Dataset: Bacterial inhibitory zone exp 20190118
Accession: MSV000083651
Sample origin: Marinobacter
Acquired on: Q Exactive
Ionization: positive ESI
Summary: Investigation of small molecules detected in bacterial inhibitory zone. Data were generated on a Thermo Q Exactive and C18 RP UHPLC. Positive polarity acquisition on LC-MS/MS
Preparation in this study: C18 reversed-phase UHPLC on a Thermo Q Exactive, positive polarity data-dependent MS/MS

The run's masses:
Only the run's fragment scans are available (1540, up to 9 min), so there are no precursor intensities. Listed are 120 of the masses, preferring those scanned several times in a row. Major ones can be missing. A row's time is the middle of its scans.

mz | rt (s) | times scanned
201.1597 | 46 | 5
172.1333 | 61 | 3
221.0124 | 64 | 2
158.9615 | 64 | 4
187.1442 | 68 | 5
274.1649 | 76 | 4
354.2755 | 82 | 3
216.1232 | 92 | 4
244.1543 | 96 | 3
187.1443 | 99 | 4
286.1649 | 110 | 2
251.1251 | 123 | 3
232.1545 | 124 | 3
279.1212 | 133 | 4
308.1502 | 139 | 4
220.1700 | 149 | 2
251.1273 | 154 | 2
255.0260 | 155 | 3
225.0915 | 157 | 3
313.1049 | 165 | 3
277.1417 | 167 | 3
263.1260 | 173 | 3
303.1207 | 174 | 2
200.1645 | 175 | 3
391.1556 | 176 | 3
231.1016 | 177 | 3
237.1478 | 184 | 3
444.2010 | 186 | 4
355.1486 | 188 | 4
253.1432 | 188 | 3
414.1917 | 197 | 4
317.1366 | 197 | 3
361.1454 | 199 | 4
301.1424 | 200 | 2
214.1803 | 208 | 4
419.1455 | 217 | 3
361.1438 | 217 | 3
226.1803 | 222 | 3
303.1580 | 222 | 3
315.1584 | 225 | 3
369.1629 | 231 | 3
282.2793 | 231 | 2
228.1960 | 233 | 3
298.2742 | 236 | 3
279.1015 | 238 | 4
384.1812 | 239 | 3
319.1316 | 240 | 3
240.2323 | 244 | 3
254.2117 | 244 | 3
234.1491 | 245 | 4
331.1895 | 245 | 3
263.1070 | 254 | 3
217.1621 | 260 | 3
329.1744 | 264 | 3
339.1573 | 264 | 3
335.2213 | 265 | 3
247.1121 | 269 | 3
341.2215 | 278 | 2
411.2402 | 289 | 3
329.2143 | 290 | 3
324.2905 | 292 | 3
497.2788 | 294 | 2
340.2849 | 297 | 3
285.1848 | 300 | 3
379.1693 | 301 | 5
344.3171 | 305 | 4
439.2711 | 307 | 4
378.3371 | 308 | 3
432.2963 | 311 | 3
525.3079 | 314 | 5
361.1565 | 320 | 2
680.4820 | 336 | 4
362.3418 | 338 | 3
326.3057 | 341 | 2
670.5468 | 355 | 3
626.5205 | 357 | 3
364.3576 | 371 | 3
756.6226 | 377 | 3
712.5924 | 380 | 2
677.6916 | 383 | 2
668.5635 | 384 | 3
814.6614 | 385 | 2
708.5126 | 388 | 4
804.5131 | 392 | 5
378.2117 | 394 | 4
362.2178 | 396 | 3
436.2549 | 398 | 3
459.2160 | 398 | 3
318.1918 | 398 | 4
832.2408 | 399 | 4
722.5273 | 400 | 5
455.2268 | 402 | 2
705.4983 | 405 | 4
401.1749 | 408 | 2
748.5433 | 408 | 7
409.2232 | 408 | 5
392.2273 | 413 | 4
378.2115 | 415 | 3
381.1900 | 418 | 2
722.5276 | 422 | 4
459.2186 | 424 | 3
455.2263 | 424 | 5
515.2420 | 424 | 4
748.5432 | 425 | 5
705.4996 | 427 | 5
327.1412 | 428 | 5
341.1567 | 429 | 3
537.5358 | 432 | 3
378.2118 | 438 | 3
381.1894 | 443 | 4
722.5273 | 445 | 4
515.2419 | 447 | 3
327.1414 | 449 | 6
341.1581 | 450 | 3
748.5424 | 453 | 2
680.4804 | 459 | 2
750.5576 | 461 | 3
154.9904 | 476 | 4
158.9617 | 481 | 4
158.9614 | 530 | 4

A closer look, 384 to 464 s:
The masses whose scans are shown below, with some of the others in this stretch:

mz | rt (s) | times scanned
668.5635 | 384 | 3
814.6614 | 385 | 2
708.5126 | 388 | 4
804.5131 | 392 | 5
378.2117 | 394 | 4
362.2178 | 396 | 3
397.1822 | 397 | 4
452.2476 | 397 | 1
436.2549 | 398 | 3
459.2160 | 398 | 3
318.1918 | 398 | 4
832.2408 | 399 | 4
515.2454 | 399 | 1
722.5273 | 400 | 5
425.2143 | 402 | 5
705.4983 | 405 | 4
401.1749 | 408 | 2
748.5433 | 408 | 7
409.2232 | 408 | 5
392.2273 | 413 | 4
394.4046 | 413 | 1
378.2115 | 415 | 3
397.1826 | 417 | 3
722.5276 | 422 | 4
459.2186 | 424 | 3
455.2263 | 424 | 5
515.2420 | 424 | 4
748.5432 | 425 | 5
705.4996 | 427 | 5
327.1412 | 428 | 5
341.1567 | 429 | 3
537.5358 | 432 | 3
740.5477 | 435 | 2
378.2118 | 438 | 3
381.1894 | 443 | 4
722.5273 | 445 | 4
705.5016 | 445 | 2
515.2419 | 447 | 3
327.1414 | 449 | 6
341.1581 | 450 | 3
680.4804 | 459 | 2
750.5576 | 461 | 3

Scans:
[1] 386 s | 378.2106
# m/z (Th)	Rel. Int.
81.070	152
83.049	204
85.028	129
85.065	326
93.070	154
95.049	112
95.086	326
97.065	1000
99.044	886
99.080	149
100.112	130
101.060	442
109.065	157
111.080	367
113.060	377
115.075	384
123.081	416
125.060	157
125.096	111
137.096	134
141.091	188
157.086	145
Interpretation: Ion formula C17H32NO8+; adduct and structure open. Confidence 0.95.
Structure candidates for C17H28O8 [M+NH4]+, most likely first:
C(OCC(COCC1CO1)(COCC1CO1)COCC1CO1)C1CO1 25%
none of these 75%
Peak formulas, by exact mass:
81.070 C6H9+
83.049 C5H7O+
85.028 C4H5O2+
85.065 C5H9O+
93.070 C7H9+
95.049 C6H7O+
95.086 C7H11+
97.065 C6H9O+
99.044 C5H7O2+
99.080 C6H11O+
101.060 C5H9O2+
109.065 C7H9O+
111.080 C7H11O+
113.060 C6H9O2+
115.075 C6H11O2+
123.081 C8H11O+
125.060 C7H9O2+
125.096 C8H13O+
137.096 C9H13O+
141.091 C8H13O2+
157.086 C8H13O3+

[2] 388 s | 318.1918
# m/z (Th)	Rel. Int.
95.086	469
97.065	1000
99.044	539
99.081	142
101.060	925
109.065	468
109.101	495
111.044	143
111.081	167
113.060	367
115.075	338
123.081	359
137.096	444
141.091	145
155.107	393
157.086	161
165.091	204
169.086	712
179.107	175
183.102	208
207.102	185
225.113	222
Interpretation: Ion C15H28NO6+, likely [M+NH4]+ of C15H24O6; structure open. Confidence 0.93.
Peak formulas, by exact mass:
95.086 C7H11+
97.065 C6H9O+
99.044 C5H7O2+
99.081 C6H11O+
101.060 C5H9O2+
109.065 C7H9O+
109.101 C8H13+
111.044 C6H7O2+
111.081 C7H11O+
113.060 C6H9O2+
115.075 C6H11O2+
123.081 C8H11O+
137.096 C9H13O+
141.091 C8H13O2+
155.107 C9H15O2+
157.086 C8H13O3+
165.091 C10H13O2+
169.086 C9H13O3+
183.102 C10H15O3+
207.102 C12H15O3+
225.113 C12H17O4+

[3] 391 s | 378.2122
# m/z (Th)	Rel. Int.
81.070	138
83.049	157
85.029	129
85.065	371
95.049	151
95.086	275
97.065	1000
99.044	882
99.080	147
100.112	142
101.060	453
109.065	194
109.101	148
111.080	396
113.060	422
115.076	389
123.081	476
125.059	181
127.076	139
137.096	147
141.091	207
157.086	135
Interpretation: Ion formula C17H32NO8+; adduct and structure open. Confidence 0.95.
Structure candidates for C17H28O8 [M+NH4]+, most likely first:
C(OCC(COCC1CO1)(COCC1CO1)COCC1CO1)C1CO1 25%
none of these 75%
Peak formulas, by exact mass:
81.070 C6H9+
83.049 C5H7O+
85.029 C4H5O2+
85.065 C5H9O+
95.049 C6H7O+
95.086 C7H11+
97.065 C6H9O+
99.044 C5H7O2+
99.080 C6H11O+
101.060 C5H9O2+
109.065 C7H9O+
109.101 C8H13+
111.080 C7H11O+
113.060 C6H9O2+
115.076 C6H11O2+
123.081 C8H11O+
125.059 C7H9O2+
127.076 C7H11O2+
137.096 C9H13O+
141.091 C8H13O2+
157.086 C8H13O3+

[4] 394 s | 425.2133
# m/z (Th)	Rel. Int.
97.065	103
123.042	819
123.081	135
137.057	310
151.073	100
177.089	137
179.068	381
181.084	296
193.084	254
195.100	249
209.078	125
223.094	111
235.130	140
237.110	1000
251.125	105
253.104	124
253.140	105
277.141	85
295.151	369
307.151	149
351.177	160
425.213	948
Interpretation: Ion C20H34NaO8+, likely [M+Na]+ of C20H34O8; structure open. Confidence 0.92.
Peak formulas, by exact mass:
97.065 C6H9O+
123.042 C5H8NaO2+
123.081 C8H11O+
137.057 C6H10NaO2+
151.073 C7H12NaO2+
177.089 C9H14NaO2+
179.068 C8H12NaO3+
181.084 C8H14NaO3+
193.084 C9H14NaO3+
195.100 C9H16NaO3+
209.078 C9H14NaO4+
223.094 C10H16NaO4+
235.130 C12H20NaO3+
237.110 C11H18NaO4+
251.125 C12H20NaO4+
253.104 C11H18NaO5+
253.140 C12H22NaO4+
277.141 C14H22NaO4+
295.151 C14H24NaO5+
425.213 C20H34NaO8+ (precursor)

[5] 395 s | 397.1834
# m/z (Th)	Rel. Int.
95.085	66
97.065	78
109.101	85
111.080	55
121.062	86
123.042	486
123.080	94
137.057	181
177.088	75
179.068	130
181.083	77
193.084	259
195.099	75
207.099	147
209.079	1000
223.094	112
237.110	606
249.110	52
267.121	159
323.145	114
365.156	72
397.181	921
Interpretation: Ion C18H30NaO8+, likely [M+Na]+ of C18H30O8; structure open. Confidence 0.90.
Peak formulas, by exact mass:
95.085 C7H11+
97.065 C6H9O+
109.101 C8H13+
111.080 C7H11O+
121.062 C6H10NaO+
123.042 C5H8NaO2+
123.080 C8H11O+
137.057 C6H10NaO2+
177.088 C9H14NaO2+
179.068 C8H12NaO3+
181.083 C8H14NaO3+
193.084 C9H14NaO3+
195.099 C9H16NaO3+
207.099 C10H16NaO3+
209.079 C9H14NaO4+
223.094 C10H16NaO4+
237.110 C11H18NaO4+
249.110 C12H18NaO4+
323.145 C15H24NaO6+ loss of C3H6O2
365.156 C17H26NaO7+ loss of CH4O
397.181 C18H30NaO8+ (precursor)

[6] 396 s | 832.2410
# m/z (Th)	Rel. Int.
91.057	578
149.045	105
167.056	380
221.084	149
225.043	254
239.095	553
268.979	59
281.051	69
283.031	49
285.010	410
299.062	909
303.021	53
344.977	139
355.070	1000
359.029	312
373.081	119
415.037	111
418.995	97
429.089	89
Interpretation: Likely siloxane background ion. Confidence 0.95.

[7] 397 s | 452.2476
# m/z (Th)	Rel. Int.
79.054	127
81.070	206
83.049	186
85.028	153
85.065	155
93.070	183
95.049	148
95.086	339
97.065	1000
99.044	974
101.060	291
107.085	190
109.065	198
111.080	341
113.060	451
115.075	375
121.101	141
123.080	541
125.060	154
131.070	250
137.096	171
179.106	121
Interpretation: Ion C20H38NO10+, likely [M+NH4]+ of C20H34O10; structure open. Confidence 0.75.
Peak formulas, by exact mass:
79.054 C6H7+
81.070 C6H9+
83.049 C5H7O+
85.028 C4H5O2+
85.065 C5H9O+
93.070 C7H9+
95.049 C6H7O+
95.086 C7H11+
97.065 C6H9O+
99.044 C5H7O2+
101.060 C5H9O2+
107.085 C8H11+
109.065 C7H9O+
111.080 C7H11O+
113.060 C6H9O2+
115.075 C6H11O2+
121.101 C9H13+
123.080 C8H11O+
125.060 C7H9O2+
131.070 C6H11O3+
137.096 C9H13O+
179.106 C11H15O2+

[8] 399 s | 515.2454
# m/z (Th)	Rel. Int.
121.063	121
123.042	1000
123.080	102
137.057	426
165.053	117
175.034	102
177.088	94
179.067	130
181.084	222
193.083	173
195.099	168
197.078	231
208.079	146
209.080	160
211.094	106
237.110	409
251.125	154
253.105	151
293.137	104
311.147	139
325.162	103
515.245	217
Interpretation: Ion C23H40NaO11+, likely [M+Na]+ of C23H40O11; structure open. Confidence 0.74.
Peak formulas, by exact mass:
121.063 C6H10NaO+
123.042 C5H8NaO2+
123.080 C8H11O+
137.057 C6H10NaO2+
165.053 C7H10NaO3+
177.088 C9H14NaO2+
179.067 C8H12NaO3+
181.084 C8H14NaO3+
193.083 C9H14NaO3+
195.099 C9H16NaO3+
197.078 C8H14NaO4+
211.094 C9H16NaO4+
237.110 C11H18NaO4+
251.125 C12H20NaO4+
253.105 C11H18NaO5+
293.137 C14H22NaO5+
515.245 C23H40NaO11+ (precursor)

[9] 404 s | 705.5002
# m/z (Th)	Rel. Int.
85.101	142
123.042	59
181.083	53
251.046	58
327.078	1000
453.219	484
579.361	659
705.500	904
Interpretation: Best ion formula, uncertain: C45H70O4P+. Confidence 0.67.
Structure candidates for C45H69O4P [M+H]+, most likely first:
tris(2-nonylphenyl) phosphate, CCCCCCCCCc1ccccc1OP(=O)(Oc1ccccc1CCCCCCCCC)Oc1ccccc1CCCCCCCCC 9%
tris[2-(7-methyloctyl)phenyl] phosphate, CC(C)CCCCCCc1ccccc1OP(=O)(Oc1ccccc1CCCCCCC(C)C)Oc1ccccc1CCCCCCC(C)C 7%
tris(4-nonylphenyl) phosphate, CCCCCCCCCc1ccc(OP(=O)(Oc2ccc(CCCCCCCCC)cc2)Oc2ccc(CCCCCCCCC)cc2)cc1 7%
CCCCCCC(C)(C)c1ccc(OP(=O)(Oc2ccc(C(C)(C)CCCCCC)cc2)Oc2ccc(C(C)(C)CCCCCC)cc2)cc1 (in silico) 4%
none of these 73%
Peak formulas, by exact mass:
85.101 C6H13+
251.046 C12H12O4P+
453.219 C27H34O4P+
579.361 C36H52O4P+
705.500 C45H70O4P+ (precursor)

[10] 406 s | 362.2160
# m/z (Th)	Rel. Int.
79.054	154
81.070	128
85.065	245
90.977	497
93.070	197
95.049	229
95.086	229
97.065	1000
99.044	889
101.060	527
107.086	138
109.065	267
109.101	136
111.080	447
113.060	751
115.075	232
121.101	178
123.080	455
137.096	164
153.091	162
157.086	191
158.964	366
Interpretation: Ion C17H32NO7+, likely [M+NH4]+ of C17H28O7; structure open. Confidence 0.93.
Peak formulas, by exact mass:
79.054 C6H7+
81.070 C6H9+
85.065 C5H9O+
93.070 C7H9+
95.049 C6H7O+
95.086 C7H11+
97.065 C6H9O+
99.044 C5H7O2+
101.060 C5H9O2+
107.086 C8H11+
109.065 C7H9O+
109.101 C8H13+
111.080 C7H11O+
113.060 C6H9O2+
115.075 C6H11O2+
121.101 C9H13+
123.080 C8H11O+
137.096 C9H13O+
153.091 C9H13O2+
157.086 C8H13O3+

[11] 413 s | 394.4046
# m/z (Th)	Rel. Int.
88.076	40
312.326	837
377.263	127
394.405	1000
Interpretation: Ion C26H52NO+, likely [M+H]+ of C26H51NO; structure open. Confidence 0.98.
Structure candidates for C26H51NO [M+H]+, most likely first:
CCCCCCCCCCCCCCCCCCCC(=O)NC1CCCCC1 (in silico) 16%
none of these 84%
Peak formulas, by exact mass:
88.076 C4H10NO+
312.326 C20H42NO+ loss of C6H10
394.405 C26H52NO+ (precursor)

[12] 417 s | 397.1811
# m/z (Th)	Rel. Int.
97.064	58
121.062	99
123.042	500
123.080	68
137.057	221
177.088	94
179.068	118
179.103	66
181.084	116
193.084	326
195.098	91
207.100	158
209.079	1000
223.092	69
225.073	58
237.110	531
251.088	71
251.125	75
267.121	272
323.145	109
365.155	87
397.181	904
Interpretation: Ion C18H30NaO8+, likely [M+Na]+ of C18H30O8; structure open. Confidence 0.91.
Peak formulas, by exact mass:
97.064 C6H9O+
121.062 C6H10NaO+
123.042 C5H8NaO2+
123.080 C8H11O+
137.057 C6H10NaO2+
177.088 C9H14NaO2+
179.068 C8H12NaO3+
179.103 C9H16NaO2+
181.084 C8H14NaO3+
193.084 C9H14NaO3+
195.098 C9H16NaO3+
207.100 C10H16NaO3+
209.079 C9H14NaO4+
223.092 C10H16NaO4+
225.073 C9H14NaO5+
237.110 C11H18NaO4+
251.088 C11H16NaO5+
251.125 C12H20NaO4+
323.145 C15H24NaO6+ loss of C3H6O2
365.155 C17H26NaO7+ loss of CH4O
397.181 C18H30NaO8+ (precursor)

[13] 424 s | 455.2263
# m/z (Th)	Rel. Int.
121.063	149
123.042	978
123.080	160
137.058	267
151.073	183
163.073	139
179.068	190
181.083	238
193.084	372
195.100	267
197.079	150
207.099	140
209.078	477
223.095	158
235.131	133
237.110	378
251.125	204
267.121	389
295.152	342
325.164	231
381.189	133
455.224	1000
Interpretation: Ion C21H36NaO9+, likely [M+Na]+ of C21H36O9; structure open. Confidence 0.92.
Peak formulas, by exact mass:
121.063 C6H10NaO+
123.042 C5H8NaO2+
123.080 C8H11O+
137.058 C6H10NaO2+
151.073 C7H12NaO2+
163.073 C8H12NaO2+
179.068 C8H12NaO3+
181.083 C8H14NaO3+
193.084 C9H14NaO3+
195.100 C9H16NaO3+
197.079 C8H14NaO4+
207.099 C10H16NaO3+
209.078 C9H14NaO4+
223.095 C10H16NaO4+
235.131 C12H20NaO3+
237.110 C11H18NaO4+
251.125 C12H20NaO4+
455.224 C21H36NaO9+ (precursor)

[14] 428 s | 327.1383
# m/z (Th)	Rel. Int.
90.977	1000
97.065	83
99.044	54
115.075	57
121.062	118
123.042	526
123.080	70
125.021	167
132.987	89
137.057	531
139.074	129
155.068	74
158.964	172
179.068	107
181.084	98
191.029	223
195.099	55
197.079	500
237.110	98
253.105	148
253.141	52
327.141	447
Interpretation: Ion C14H24NaO7+, likely [M+Na]+ of C14H24O7; structure open. Confidence 0.88.
Peak formulas, by exact mass:
97.065 C6H9O+
99.044 C5H7O2+
115.075 C6H11O2+
121.062 C6H10NaO+
123.042 C5H8NaO2+
123.080 C8H11O+
125.021 C4H6NaO3+
137.057 C6H10NaO2+
139.074 C6H12NaO2+
155.068 C6H12NaO3+
179.068 C8H12NaO3+
181.084 C8H14NaO3+
195.099 C9H16NaO3+
197.079 C8H14NaO4+
253.105 C11H18NaO5+ loss of C3H6O2
253.141 C12H22NaO4+ loss of C2H2O3
327.141 C14H24NaO7+ (precursor)

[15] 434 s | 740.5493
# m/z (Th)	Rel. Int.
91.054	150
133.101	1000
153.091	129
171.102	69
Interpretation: Best ion formula, uncertain: C45H74NO7+. Confidence 0.68.
Structure candidates for C45H70O7 [M+NH4]+, most likely first:
CCCCCCCCCCCCCCCC(=O)OCC(O)C1OC(c2ccc(CCC)cc2)OC2C(CCC)OC(c3ccc(CCC)cc3)OC12 (in silico) 12%
CCCCCCCCCCCCCCCC(=O)OC(CO)C1OC(c2ccc(CCC)cc2)OC2C(CCC)OC(c3ccc(CCC)cc3)OC12 (in silico) 3%
none of these 85%
Peak formulas, by exact mass:
91.054 C7H7+
133.101 C10H13+
153.091 C9H13O2+
171.102 C9H15O3+

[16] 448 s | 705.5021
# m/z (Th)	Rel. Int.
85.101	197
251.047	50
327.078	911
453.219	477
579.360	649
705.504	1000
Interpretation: Best ion formula, uncertain: C45H70O4P+. Confidence 0.67.
Structure candidates for C45H69O4P [M+H]+, most likely first:
tris(2-nonylphenyl) phosphate, CCCCCCCCCc1ccccc1OP(=O)(Oc1ccccc1CCCCCCCCC)Oc1ccccc1CCCCCCCCC 9%
tris[2-(7-methyloctyl)phenyl] phosphate, CC(C)CCCCCCc1ccccc1OP(=O)(Oc1ccccc1CCCCCCC(C)C)Oc1ccccc1CCCCCCC(C)C 7%
tris(4-nonylphenyl) phosphate, CCCCCCCCCc1ccc(OP(=O)(Oc2ccc(CCCCCCCCC)cc2)Oc2ccc(CCCCCCCCC)cc2)cc1 7%
CCCCCCC(C)(C)c1ccc(OP(=O)(Oc2ccc(C(C)(C)CCCCCC)cc2)Oc2ccc(C(C)(C)CCCCCC)cc2)cc1 (in silico) 4%
none of these 73%
Peak formulas, by exact mass:
85.101 C6H13+
251.047 C12H12O4P+
453.219 C27H34O4P+
579.360 C36H52O4P+
705.504 C45H70O4P+ (precursor)

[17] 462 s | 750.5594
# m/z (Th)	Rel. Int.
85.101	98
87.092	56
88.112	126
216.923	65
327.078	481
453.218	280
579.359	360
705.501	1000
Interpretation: Mass differences fit C2H7N to 705.501. Small ions: 88.112 C5H14N+, 87.092 C4H11N2+, 85.101 C6H13+.

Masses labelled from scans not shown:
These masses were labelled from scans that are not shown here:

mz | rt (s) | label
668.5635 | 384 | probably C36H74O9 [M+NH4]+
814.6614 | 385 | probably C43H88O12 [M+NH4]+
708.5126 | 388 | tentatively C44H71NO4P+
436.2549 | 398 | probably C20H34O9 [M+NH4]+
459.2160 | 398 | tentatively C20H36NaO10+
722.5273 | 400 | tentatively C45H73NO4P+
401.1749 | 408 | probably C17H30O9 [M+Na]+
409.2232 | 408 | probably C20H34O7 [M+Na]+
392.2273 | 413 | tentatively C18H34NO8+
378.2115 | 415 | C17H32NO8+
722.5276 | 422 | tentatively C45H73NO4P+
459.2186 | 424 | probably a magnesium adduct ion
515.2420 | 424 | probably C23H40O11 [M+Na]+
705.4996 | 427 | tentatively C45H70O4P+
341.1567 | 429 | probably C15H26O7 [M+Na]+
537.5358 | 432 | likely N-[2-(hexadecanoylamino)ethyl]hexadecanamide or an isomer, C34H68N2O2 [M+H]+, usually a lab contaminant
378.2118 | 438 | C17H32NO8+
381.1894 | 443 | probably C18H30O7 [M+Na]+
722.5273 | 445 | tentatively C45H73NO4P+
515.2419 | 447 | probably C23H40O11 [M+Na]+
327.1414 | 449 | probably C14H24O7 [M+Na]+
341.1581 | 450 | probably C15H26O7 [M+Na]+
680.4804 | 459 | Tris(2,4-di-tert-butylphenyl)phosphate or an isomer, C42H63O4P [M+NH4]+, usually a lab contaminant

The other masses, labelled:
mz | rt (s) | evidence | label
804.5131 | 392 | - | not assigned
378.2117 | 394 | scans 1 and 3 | C17H32NO8+
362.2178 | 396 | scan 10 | probably C17H28O7 [M+NH4]+
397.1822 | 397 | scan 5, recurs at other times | probably C18H30O8 [M+Na]+ (perhaps background, or a peak's tail)
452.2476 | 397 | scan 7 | probably C20H34O10 [M+NH4]+
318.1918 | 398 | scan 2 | probably C15H24O6 [M+NH4]+
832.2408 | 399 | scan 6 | probably a siloxane background ion
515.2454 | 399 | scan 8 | probably C23H40O11 [M+Na]+
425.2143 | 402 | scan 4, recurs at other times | probably C20H34O8 [M+Na]+ (perhaps background, or a peak's tail)
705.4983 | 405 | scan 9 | tentatively C45H70O4P+
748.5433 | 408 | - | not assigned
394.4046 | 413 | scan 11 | probably C26H51NO [M+H]+
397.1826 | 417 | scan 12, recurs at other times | probably C18H30O8 [M+Na]+ (perhaps background, or a peak's tail)
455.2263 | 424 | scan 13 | probably C21H36O9 [M+Na]+
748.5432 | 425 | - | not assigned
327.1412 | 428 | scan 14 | probably C14H24O7 [M+Na]+
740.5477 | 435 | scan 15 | tentatively C45H74NO7+
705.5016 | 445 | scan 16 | tentatively C45H70O4P+
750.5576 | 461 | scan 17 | not assigned